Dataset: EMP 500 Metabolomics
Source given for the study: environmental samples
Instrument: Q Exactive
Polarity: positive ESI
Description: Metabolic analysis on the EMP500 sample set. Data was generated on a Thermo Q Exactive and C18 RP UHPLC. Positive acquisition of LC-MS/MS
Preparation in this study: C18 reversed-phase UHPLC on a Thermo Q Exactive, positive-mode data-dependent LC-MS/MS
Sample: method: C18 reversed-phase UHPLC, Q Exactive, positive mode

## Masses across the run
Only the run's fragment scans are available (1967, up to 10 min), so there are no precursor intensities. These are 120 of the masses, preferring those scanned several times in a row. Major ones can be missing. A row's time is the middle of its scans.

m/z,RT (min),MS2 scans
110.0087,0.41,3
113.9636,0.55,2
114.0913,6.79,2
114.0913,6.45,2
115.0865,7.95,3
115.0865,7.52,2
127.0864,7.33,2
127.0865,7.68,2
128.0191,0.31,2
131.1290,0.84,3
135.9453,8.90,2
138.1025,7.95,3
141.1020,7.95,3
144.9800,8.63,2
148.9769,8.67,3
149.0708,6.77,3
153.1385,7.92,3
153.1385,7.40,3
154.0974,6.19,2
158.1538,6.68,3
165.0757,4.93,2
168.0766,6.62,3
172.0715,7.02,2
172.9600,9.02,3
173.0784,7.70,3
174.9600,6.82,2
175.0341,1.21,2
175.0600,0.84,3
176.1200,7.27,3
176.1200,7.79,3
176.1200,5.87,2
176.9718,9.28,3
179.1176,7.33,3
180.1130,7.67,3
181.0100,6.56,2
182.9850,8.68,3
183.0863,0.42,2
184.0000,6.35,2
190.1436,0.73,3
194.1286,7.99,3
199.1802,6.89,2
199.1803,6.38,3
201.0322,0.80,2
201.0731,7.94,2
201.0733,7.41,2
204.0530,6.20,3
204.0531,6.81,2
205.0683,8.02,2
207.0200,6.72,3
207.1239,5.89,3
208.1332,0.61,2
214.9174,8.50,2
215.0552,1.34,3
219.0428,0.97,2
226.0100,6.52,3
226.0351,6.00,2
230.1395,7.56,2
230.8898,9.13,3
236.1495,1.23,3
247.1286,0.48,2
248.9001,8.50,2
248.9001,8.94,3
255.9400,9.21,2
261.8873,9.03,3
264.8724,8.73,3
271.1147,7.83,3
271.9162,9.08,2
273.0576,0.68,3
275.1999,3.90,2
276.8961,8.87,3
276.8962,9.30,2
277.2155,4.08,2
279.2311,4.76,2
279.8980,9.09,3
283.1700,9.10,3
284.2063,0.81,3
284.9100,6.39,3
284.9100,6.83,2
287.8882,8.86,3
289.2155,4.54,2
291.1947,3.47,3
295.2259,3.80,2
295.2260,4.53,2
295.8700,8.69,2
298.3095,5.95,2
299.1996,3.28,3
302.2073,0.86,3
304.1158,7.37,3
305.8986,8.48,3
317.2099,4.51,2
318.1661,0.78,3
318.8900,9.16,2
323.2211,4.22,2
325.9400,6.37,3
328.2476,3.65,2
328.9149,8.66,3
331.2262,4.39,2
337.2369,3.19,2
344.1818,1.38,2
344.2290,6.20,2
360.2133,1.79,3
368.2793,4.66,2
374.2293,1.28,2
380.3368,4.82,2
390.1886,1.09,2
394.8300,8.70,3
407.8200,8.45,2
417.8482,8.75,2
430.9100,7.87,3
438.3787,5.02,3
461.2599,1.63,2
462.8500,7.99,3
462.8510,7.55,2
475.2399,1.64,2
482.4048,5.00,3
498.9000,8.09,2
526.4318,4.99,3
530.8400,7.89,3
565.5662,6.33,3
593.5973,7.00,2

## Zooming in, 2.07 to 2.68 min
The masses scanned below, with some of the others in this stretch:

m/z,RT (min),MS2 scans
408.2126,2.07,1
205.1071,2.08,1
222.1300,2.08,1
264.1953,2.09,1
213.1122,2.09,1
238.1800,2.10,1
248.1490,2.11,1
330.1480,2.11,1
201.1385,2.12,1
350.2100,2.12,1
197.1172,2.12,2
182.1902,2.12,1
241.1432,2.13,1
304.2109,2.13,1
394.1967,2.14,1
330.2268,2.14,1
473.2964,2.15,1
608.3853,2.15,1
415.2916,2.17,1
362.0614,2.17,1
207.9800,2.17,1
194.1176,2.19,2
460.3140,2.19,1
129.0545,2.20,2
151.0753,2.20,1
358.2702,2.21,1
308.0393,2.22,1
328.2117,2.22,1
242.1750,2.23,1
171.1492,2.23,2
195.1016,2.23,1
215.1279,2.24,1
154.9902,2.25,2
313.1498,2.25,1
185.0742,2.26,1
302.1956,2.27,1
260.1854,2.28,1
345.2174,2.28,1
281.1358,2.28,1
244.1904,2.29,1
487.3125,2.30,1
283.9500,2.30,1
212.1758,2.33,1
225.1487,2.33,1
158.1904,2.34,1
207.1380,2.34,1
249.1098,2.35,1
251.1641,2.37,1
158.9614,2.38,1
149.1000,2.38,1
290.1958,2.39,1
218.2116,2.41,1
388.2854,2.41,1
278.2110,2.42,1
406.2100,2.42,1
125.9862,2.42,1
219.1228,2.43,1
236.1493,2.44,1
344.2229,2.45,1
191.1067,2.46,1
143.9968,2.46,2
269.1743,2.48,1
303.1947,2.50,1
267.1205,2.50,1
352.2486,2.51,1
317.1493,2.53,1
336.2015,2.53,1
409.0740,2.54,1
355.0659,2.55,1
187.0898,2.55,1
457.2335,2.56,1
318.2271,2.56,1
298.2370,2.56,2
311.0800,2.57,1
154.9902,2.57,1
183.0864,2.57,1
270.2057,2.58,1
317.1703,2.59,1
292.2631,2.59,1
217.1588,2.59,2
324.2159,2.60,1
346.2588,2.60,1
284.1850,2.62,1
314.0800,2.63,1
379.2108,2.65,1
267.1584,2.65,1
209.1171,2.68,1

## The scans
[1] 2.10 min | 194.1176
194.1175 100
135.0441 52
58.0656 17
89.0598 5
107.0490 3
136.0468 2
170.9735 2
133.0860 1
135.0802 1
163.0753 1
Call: Ion C11H16NO2+, likely [M]+ of C11H16NO2; structure open. (p = 0.87).
Peak assignments:
194.1175: C11H16NO2+ precursor
135.0441: C8H7O2+
107.0490: C7H7O+
58.0656: C3H8N+
Chance of each structure for C11H16NO2 [M]+:
(4-carboxyphenyl)methyl-trimethylazanium, C[N+](C)(C)Cc1ccc(C(=O)O)cc1, p=0.57
(3-carboxyphenyl)methyl-trimethylazanium, C[N+](C)(C)Cc1cccc(C(=O)O)c1, p=0.06
none of these, p=0.37

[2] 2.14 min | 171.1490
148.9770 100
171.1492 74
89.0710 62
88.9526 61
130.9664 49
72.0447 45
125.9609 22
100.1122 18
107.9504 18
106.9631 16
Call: Ion formula C9H19N2O+; adduct and structure open. This scan alone may not settle the call. Much of the strong signal is not assigned to this ion.

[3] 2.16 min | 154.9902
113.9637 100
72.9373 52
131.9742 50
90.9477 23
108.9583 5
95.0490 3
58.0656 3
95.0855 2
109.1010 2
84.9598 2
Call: Likely inorganic or metal-containing ion. (p = 0.80)

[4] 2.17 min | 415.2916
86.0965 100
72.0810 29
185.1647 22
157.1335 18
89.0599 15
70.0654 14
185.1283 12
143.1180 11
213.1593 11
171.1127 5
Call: Ion C20H39N4O5+, likely [M+H]+ of C20H38N4O5; structure open. (p = 0.94).
Peak assignments:
213.1593: C11H21N2O2+
185.1647: C10H21N2O+
185.1283: C9H17N2O2+
171.1127: C8H15N2O2+
157.1335: C8H17N2O+
143.1180: C7H15N2O+
86.0965: C5H12N+
72.0810: C4H10N+
70.0654: C4H8N+

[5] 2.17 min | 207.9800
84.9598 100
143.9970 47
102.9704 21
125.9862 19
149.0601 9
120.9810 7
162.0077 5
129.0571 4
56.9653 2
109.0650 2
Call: Likely inorganic or metal-containing ion. (p = 0.80)

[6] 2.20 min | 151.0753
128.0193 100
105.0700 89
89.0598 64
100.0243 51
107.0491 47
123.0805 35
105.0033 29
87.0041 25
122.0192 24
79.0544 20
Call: Ion C9H11O2+, likely [M+H]+ of C9H10O2; structure open.

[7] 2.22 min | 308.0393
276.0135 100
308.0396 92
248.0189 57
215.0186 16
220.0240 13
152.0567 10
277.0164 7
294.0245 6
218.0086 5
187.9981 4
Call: The ion is best explained as C13H10NO8+.
Peak assignments:
308.0396: C13H10NO8+ precursor
294.0245: C12H8NO8+
248.0189: C11H6NO6+
220.0240: C10H6NO5+
215.0186: C8H7O7+

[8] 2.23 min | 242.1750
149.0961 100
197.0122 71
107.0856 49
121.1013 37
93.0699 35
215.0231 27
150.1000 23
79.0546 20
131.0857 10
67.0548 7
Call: Ion C13H24NO3+, likely [M+NH4]+ of C13H20O3; structure open. (p = 0.94).
Peak assignments:
149.0961: C10H13O+
131.0857: C10H11+
121.1013: C9H13+
107.0856: C8H11+
93.0699: C7H9+
79.0546: C6H7+
67.0548: C5H7+

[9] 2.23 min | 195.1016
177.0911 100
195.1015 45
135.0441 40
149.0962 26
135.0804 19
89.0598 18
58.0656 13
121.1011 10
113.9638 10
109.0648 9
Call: Ion C11H15O3+, likely [M+H]+ of C11H14O3; structure open. (p = 0.88).
Peak assignments:
195.1015: C11H15O3+ precursor
177.0911: C11H13O2+
149.0962: C10H13O+
135.0804: C9H11O+
135.0441: C8H7O2+
121.1011: C9H13+
109.0648: C7H9O+
Chance of each structure for C11H14O3 [M+H]+:
Dehydrololiolide, (R)-, CC1(C)CC(=O)CC2(C)OC(=O)C=C12, p=0.26
none of these, p=0.74

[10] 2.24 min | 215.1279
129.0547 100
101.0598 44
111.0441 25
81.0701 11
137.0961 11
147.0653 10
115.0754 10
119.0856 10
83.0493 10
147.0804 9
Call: Ion C11H19O4+, likely [M+H]+ of C11H18O4; structure open. (p = 0.92).
Peak assignments:
147.0804: C10H11O+
147.0653: C6H11O4+
137.0961: C9H13O+
129.0547: C6H9O3+
119.0856: C9H11+
115.0754: C6H11O2+
111.0441: C6H7O2+
101.0598: C5H9O2+
83.0493: C5H7O+
81.0701: C6H9+

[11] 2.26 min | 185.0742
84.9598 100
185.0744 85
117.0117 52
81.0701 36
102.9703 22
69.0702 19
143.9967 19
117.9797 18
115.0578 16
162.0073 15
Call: Neutral losses: C5H8 to 117.0117. By mass alone: 81.0701 C6H9+, 69.0702 C5H9+. No confident formula. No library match.

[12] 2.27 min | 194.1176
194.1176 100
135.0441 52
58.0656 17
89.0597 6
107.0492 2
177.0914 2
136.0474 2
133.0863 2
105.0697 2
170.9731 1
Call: Ion C11H16NO2+, likely [M]+ of C11H16NO2; structure open. (p = 0.86).
Peak assignments:
194.1176: C11H16NO2+ precursor
177.0914: C11H13O2+
135.0441: C8H7O2+
107.0492: C7H7O+
58.0656: C3H8N+
Chance of each structure for C11H16NO2 [M]+:
(4-carboxyphenyl)methyl-trimethylazanium, C[N+](C)(C)Cc1ccc(C(=O)O)cc1, p=0.57
(3-carboxyphenyl)methyl-trimethylazanium, C[N+](C)(C)Cc1cccc(C(=O)O)c1, p=0.06
none of these, p=0.37

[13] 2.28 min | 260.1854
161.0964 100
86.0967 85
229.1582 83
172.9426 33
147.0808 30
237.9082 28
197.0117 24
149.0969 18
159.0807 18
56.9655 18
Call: Ion formula C13H26NO4+; adduct and structure open. This scan alone may not settle the call. (p = 0.92).
Peak assignments:
161.0964: C11H13O+
149.0969: C10H13O+
147.0808: C10H11O+
86.0967: C5H12N+

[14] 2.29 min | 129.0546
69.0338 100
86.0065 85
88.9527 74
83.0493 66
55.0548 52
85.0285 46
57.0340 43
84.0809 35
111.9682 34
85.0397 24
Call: Neutral losses: CH2O2 to 83.0493, C2H4O2 to 69.0338, C2H2O3 to 55.0548. By mass alone: 85.0397 C3H5N2O+, 85.0285 C4H5O2+, 83.0493 C5H7O+, 69.0338 C4H5O+, 57.0340 C3H5O+, 55.0548 C4H7+. No confident formula. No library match.

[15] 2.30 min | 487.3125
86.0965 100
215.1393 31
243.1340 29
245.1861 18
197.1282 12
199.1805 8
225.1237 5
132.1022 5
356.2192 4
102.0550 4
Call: Ion C23H43N4O7+, likely [M+H]+ of C23H42N4O7; structure open. (p = 0.98).
Peak assignments:
356.2192: C17H30N3O5+
245.1861: C12H25N2O3+
243.1340: C11H19N2O4+
225.1237: C11H17N2O3+
215.1393: C10H19N2O3+
199.1805: C11H23N2O+
197.1282: C10H17N2O2+
132.1022: C6H14NO2+
102.0550: C4H8NO2+
86.0965: C5H12N+

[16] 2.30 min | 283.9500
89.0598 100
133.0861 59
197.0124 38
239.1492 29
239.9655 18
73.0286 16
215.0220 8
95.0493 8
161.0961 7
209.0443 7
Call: By mass alone: 73.0286 C3H5O2+. No confident formula. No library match.

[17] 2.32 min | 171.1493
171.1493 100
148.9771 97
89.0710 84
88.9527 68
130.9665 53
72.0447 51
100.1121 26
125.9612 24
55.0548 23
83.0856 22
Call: Ion C9H19N2O+, likely [M+H]+ of C9H18N2O; structure open.

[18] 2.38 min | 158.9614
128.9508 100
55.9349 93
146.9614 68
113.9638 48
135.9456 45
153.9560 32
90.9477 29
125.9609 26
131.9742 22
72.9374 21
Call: Likely salt cluster ion. (p = 0.80)

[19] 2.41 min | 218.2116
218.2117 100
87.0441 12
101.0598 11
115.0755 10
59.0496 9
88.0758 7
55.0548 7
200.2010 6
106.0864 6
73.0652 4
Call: Ion formula C12H28NO2+; adduct and structure open. (p = 0.98).
Peak assignments:
218.2117: C12H28NO2+ precursor
200.2010: C12H26NO+
115.0755: C6H11O2+
101.0598: C5H9O2+
87.0441: C4H7O2+
73.0652: C4H9O+
59.0496: C3H7O+
55.0548: C4H7+

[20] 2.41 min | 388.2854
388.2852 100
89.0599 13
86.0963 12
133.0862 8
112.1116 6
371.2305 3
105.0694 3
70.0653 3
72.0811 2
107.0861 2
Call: Ion formula C24H38NO3+; adduct and structure open. (p = 0.98).
Peak assignments:
388.2852: C24H38NO3+ precursor
112.1116: C7H14N+
107.0861: C8H11+
105.0694: C8H9+
86.0963: C5H12N+
72.0811: C4H10N+
70.0653: C4H8N+

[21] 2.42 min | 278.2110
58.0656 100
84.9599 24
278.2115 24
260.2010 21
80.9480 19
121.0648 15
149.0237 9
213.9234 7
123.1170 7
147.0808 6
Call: Ion C17H28NO2+, likely [M+H]+ of C17H27NO2; structure open. This scan alone may not settle the call. (p = 0.80).
Peak assignments:
278.2115: C17H28NO2+ precursor
260.2010: C17H26NO+
147.0808: C10H11O+
123.1170: C9H15+
121.0648: C8H9O+
58.0656: C3H8N+
Chance of each structure for C17H27NO2 [M+H]+:
Venlafaxine, COc1ccc(C(CN(C)C)C2(O)CCCCC2)cc1, p=0.35
none of these, p=0.65

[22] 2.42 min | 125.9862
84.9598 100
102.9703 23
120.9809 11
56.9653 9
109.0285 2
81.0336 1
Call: Probably not a sample metabolite as such: calcium adduct ion, CaC3H4NO2+. (p = 0.65)

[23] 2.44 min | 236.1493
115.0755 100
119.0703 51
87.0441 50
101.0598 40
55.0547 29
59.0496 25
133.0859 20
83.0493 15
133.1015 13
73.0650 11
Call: Ion C10H22NO5+, likely [M+NH4]+ of C10H18O5; structure open. (p = 0.96).
Peak assignments:
133.0859: C6H13O3+
119.0703: C5H11O3+
115.0755: C6H11O2+
101.0598: C5H9O2+
87.0441: C4H7O2+
83.0493: C5H7O+
73.0650: C4H9O+
59.0496: C3H7O+
55.0547: C4H7+
Chance of each structure for C10H18O5 [M+NH4]+:
methyl 3-(3-hydroxybutanoyloxy)pentanoate, CCC(CC(=O)OC)OC(=O)CC(C)O, p=0.09
3-(3-hydroxypentanoyloxy)pentanoic acid, CCC(O)CC(=O)OC(CC)CC(=O)O, p=0.08
3-(3-hydroxyhexanoyloxy)butanoic acid, CCCC(O)CC(=O)OC(C)CC(=O)O, p=0.03
none of these, p=0.80

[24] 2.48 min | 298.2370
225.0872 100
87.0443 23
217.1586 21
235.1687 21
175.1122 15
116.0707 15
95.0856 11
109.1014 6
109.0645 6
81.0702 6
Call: Tentative composition C17H32NO3+. Much of the strong signal is not assigned to this ion.

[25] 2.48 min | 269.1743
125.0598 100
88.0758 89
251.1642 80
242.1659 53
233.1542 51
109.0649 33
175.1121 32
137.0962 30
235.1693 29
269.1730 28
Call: Ion C15H25O4+, likely [M+H]+ of C15H24O4; structure open. (p = 0.86).
Peak assignments:
269.1730: C15H25O4+ precursor
251.1642: C15H23O3+
233.1542: C15H21O2+
175.1121: C12H15O+
137.0962: C9H13O+
125.0598: C7H9O2+
109.0649: C7H9O+

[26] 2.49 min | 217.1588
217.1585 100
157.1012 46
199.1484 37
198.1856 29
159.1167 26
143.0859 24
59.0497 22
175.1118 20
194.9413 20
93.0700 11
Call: Neutral losses: H2O to 199.1484, C3H6 to 175.1118. By mass alone: 159.1167 C12H15+, 157.1012 C12H13+, 143.0859 C11H11+, 93.0700 C7H9+, 59.0497 C3H7O+. No confident formula. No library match.

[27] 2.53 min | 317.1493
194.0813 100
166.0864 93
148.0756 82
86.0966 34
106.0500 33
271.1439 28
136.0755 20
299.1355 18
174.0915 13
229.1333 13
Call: Ion formula C17H21N2O4+; adduct and structure open. (p = 0.99).
Peak assignments:
271.1439: C16H19N2O2+
229.1333: C14H17N2O+
194.0813: C10H12NO3+
174.0915: C11H12NO+
166.0864: C9H12NO2+
148.0756: C9H10NO+
136.0755: C8H10NO+
106.0500: C3H8NO3+
86.0966: C5H12N+

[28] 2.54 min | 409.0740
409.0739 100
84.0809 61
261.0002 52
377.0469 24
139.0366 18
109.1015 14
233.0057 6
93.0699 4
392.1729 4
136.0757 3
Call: Neutral losses: CH4O to 377.0469. By mass alone: 109.1015 C8H13+, 93.0699 C7H9+, 84.0809 C5H10N+. Possible markers: 84.0809 (lysine or pipecolate immonium). Ranked ion formulas (unconfirmed): C14H21N2O8S2+, score 0.27. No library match.

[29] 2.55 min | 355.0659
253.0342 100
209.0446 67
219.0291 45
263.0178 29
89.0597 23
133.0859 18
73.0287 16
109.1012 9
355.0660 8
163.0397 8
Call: Precursor ion composition C15H15O10+; no structure assigned.
Peak assignments:
355.0660: C15H15O10+ precursor
263.0178: C12H7O7+
253.0342: C11H9O7+
219.0291: C11H7O5+
209.0446: C10H9O5+
163.0397: C9H7O3+
89.0597: C4H9O2+
73.0287: C3H5O2+

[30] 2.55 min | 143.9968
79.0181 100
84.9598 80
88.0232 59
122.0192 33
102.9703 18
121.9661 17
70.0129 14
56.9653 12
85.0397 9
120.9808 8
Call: By mass alone: 79.0181 C5H3O+. No confident formula. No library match.

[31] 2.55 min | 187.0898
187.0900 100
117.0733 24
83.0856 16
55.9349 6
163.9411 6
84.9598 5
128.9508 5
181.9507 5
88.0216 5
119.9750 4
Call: Tentative composition C8H15N2OS+. (p = 0.59).
Peak assignments:
187.0900: C8H15N2OS+ precursor
117.0733: C6H13S+
88.0216: C3H6NS+
83.0856: C6H11+
Chance of each structure for C8H14N2OS [M+H]+:
2-amino-5-pentan-2-yl-1,3-thiazol-4-one, CCCC(C)C1SC(N)=NC1=O, p=0.14
2-amino-5-methyl-5-(2-methylpropyl)-1,3-thiazol-4-one, CC(C)CC1(C)SC(N)=NC1=O, p=0.08
2-amino-5-ethyl-5-propan-2-yl-1,3-thiazol-4-one, CCC1(C(C)C)SC(N)=NC1=O, p=0.06
none of these, p=0.72

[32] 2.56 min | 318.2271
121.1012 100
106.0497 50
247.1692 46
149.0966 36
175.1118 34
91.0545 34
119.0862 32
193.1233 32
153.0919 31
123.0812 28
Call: Ion formula C16H32NO5+; adduct and structure open. (p = 0.95).
Peak assignments:
247.1692: C16H23O2+
153.0919: C9H13O2+
149.0966: C10H13O+
123.0812: C8H11O+
121.1012: C9H13+
119.0862: C9H11+
91.0545: C7H7+

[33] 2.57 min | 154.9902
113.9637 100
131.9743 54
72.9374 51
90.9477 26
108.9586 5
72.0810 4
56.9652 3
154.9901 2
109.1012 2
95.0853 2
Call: Likely inorganic or metal-containing ion. (p = 0.80)

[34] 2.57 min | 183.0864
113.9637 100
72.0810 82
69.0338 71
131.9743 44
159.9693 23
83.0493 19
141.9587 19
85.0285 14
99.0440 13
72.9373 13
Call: Ion C6H15O6+, likely [M+H]+ of C6H14O6; structure open. Much of the strong signal is not assigned to this ion.

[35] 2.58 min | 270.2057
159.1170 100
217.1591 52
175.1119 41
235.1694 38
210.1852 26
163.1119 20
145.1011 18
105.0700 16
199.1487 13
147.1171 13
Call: Ion formula C15H28NO3+; adduct and structure open. (p = 1.00).
Peak assignments:
235.1694: C15H23O2+
217.1591: C15H21O+
210.1852: C13H24NO+
199.1487: C15H19+
175.1119: C12H15O+
159.1170: C12H15+
147.1171: C11H15+
145.1011: C11H13+
105.0700: C8H9+

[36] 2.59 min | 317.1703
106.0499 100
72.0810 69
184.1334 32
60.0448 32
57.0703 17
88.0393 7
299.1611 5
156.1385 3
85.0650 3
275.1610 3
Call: Ion C14H25N2O6+, likely [M+H]+ of C14H24N2O6; structure open. (p = 0.87). Likely class: Carboxylic acids and derivatives.
Peak assignments:
299.1611: C14H23N2O5+
184.1334: C10H18NO2+
106.0499: C3H8NO3+
88.0393: C3H6NO2+
72.0810: C4H10N+
60.0448: C2H6NO+
57.0703: C4H9+

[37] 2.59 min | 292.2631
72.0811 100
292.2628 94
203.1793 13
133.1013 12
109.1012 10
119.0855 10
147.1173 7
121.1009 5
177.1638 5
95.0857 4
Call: Ion formula C19H34NO+; adduct and structure open. (p = 0.98).
Peak assignments:
292.2628: C19H34NO+ precursor
203.1793: C15H23+
177.1638: C13H21+
147.1173: C11H15+
133.1013: C10H13+
121.1009: C9H13+
119.0855: C9H11+
109.1012: C8H13+
95.0857: C7H11+
72.0811: C4H10N+

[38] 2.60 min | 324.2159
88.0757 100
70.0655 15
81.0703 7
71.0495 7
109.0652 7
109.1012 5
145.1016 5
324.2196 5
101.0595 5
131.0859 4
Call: Ion formula C18H30NO4+; adduct and structure open. (p = 0.99).
Peak assignments:
324.2196: C18H30NO4+ precursor
145.1016: C11H13+
109.1012: C8H13+
109.0652: C7H9O+
101.0595: C5H9O2+
81.0703: C6H9+
71.0495: C4H7O+

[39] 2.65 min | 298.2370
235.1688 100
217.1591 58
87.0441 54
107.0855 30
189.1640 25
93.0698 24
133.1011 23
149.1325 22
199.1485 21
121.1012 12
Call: Ion C17H32NO3+, likely [M+NH4]+ of C17H28O3; structure open. (p = 0.96).
Peak assignments:
235.1688: C15H23O2+
217.1591: C15H21O+
199.1485: C15H19+
189.1640: C14H21+
149.1325: C11H17+
133.1011: C10H13+
121.1012: C9H13+
107.0855: C8H11+
93.0698: C7H9+
87.0441: C4H7O2+
Chance of each structure for C17H28O3 [M+NH4]+:
CCOC(=O)C=C(C)C=CCC(C)CCC1OC1(C)C, p=0.05
CCOC1CC(C)(C)C2CCC3(C)CC12CCC(=O)O3, p=0.05
none of these, p=0.90

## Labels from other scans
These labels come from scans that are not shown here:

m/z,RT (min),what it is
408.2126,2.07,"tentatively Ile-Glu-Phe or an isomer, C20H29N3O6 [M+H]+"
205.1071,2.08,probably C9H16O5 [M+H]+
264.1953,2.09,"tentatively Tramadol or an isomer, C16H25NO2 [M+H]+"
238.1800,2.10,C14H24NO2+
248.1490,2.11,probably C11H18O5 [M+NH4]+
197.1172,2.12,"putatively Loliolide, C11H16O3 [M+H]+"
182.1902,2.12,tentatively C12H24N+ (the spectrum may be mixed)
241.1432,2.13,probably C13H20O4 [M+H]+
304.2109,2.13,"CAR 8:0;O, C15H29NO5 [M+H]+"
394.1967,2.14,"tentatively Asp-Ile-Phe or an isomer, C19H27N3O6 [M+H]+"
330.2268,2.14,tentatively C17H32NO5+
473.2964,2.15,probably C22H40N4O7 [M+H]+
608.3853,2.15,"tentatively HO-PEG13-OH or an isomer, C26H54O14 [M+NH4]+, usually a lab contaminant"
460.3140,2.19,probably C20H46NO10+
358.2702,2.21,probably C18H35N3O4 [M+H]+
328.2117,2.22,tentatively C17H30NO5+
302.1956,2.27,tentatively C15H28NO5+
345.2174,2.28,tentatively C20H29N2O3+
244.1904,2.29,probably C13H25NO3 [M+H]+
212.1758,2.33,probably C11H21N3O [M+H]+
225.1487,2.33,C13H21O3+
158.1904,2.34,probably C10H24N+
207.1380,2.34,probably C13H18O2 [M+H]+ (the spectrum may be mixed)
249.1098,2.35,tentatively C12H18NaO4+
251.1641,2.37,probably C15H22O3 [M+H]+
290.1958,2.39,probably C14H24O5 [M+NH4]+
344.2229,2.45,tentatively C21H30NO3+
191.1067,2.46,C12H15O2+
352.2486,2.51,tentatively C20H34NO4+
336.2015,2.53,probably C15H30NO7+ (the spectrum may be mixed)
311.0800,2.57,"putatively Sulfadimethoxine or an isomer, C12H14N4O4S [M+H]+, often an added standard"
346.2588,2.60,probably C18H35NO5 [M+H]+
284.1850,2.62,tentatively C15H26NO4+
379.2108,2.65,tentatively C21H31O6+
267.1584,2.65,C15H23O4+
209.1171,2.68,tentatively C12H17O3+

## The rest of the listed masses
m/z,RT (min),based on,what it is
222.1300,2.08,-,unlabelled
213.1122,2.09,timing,probably [M+H-H2O]+ of the molecule that gives 248.1490 (C11H18O5)
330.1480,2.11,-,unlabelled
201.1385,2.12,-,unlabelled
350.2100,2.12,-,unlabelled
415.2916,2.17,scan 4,probably C20H38N4O5 [M+H]+
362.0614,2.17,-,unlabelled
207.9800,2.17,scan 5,probably an inorganic or metal-containing ion
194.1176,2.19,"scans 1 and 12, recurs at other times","probably C11H16NO2 [M]+ (perhaps background, or a peak's tail)"
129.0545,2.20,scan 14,unlabelled
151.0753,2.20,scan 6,probably C9H10O2 [M+H]+
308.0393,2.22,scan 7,C13H10NO8+
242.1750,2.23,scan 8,probably C13H20O3 [M+NH4]+
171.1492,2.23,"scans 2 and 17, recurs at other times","probably C9H18N2O [M+H]+ (perhaps background, or a peak's tail)"
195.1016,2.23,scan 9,probably C11H14O3 [M+H]+
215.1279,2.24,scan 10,probably C11H18O4 [M+H]+
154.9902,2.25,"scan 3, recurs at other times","probably an inorganic or metal-containing ion (perhaps background, or a peak's tail)"
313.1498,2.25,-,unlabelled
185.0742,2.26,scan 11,unlabelled
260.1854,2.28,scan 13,probably C13H26NO4+
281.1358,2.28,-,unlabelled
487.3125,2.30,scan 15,probably C23H42N4O7 [M+H]+
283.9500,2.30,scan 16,unlabelled
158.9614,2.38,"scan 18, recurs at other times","probably a salt cluster ion (perhaps background, or a peak's tail)"
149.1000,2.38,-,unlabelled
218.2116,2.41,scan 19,C12H28NO2+
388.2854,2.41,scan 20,C24H38NO3+
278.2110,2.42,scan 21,probably C17H27NO2 [M+H]+
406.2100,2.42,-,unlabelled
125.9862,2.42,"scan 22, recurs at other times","probably a calcium adduct ion (perhaps background, or a peak's tail)"
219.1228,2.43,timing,probably [M+H]+ of the molecule that gives 236.1493 (C10H18O5)
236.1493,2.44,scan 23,probably C10H18O5 [M+NH4]+
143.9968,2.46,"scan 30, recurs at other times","unlabelled (perhaps background, or a peak's tail)"
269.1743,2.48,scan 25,probably C15H24O4 [M+H]+
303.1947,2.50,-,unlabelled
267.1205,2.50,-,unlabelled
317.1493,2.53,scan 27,C17H21N2O4+
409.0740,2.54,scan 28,unlabelled
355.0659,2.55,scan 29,C15H15O10+
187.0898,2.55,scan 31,tentatively C8H15N2OS+
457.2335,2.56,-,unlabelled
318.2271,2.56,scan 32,C16H32NO5+
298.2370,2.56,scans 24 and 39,probably C17H28O3 [M+NH4]+
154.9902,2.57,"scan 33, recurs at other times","probably an inorganic or metal-containing ion (perhaps background, or a peak's tail)"
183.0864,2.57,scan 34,probably C6H14O6 [M+H]+ (the spectrum may be mixed)
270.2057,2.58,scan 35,C15H28NO3+
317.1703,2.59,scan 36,probably C14H24N2O6 [M+H]+
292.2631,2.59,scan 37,C19H34NO+
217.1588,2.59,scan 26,unlabelled
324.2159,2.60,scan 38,C18H30NO4+
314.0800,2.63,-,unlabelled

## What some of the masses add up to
- At 2.11 min, 2 masses probably come from one molecule, C11H18O5: 248.1490 [M+NH4]+ and 213.1122 [M+H-H2O]+.
- At 2.44 min, 2 masses probably come from one molecule, C10H18O5: 236.1493 [M+NH4]+ and 219.1228 [M+H]+.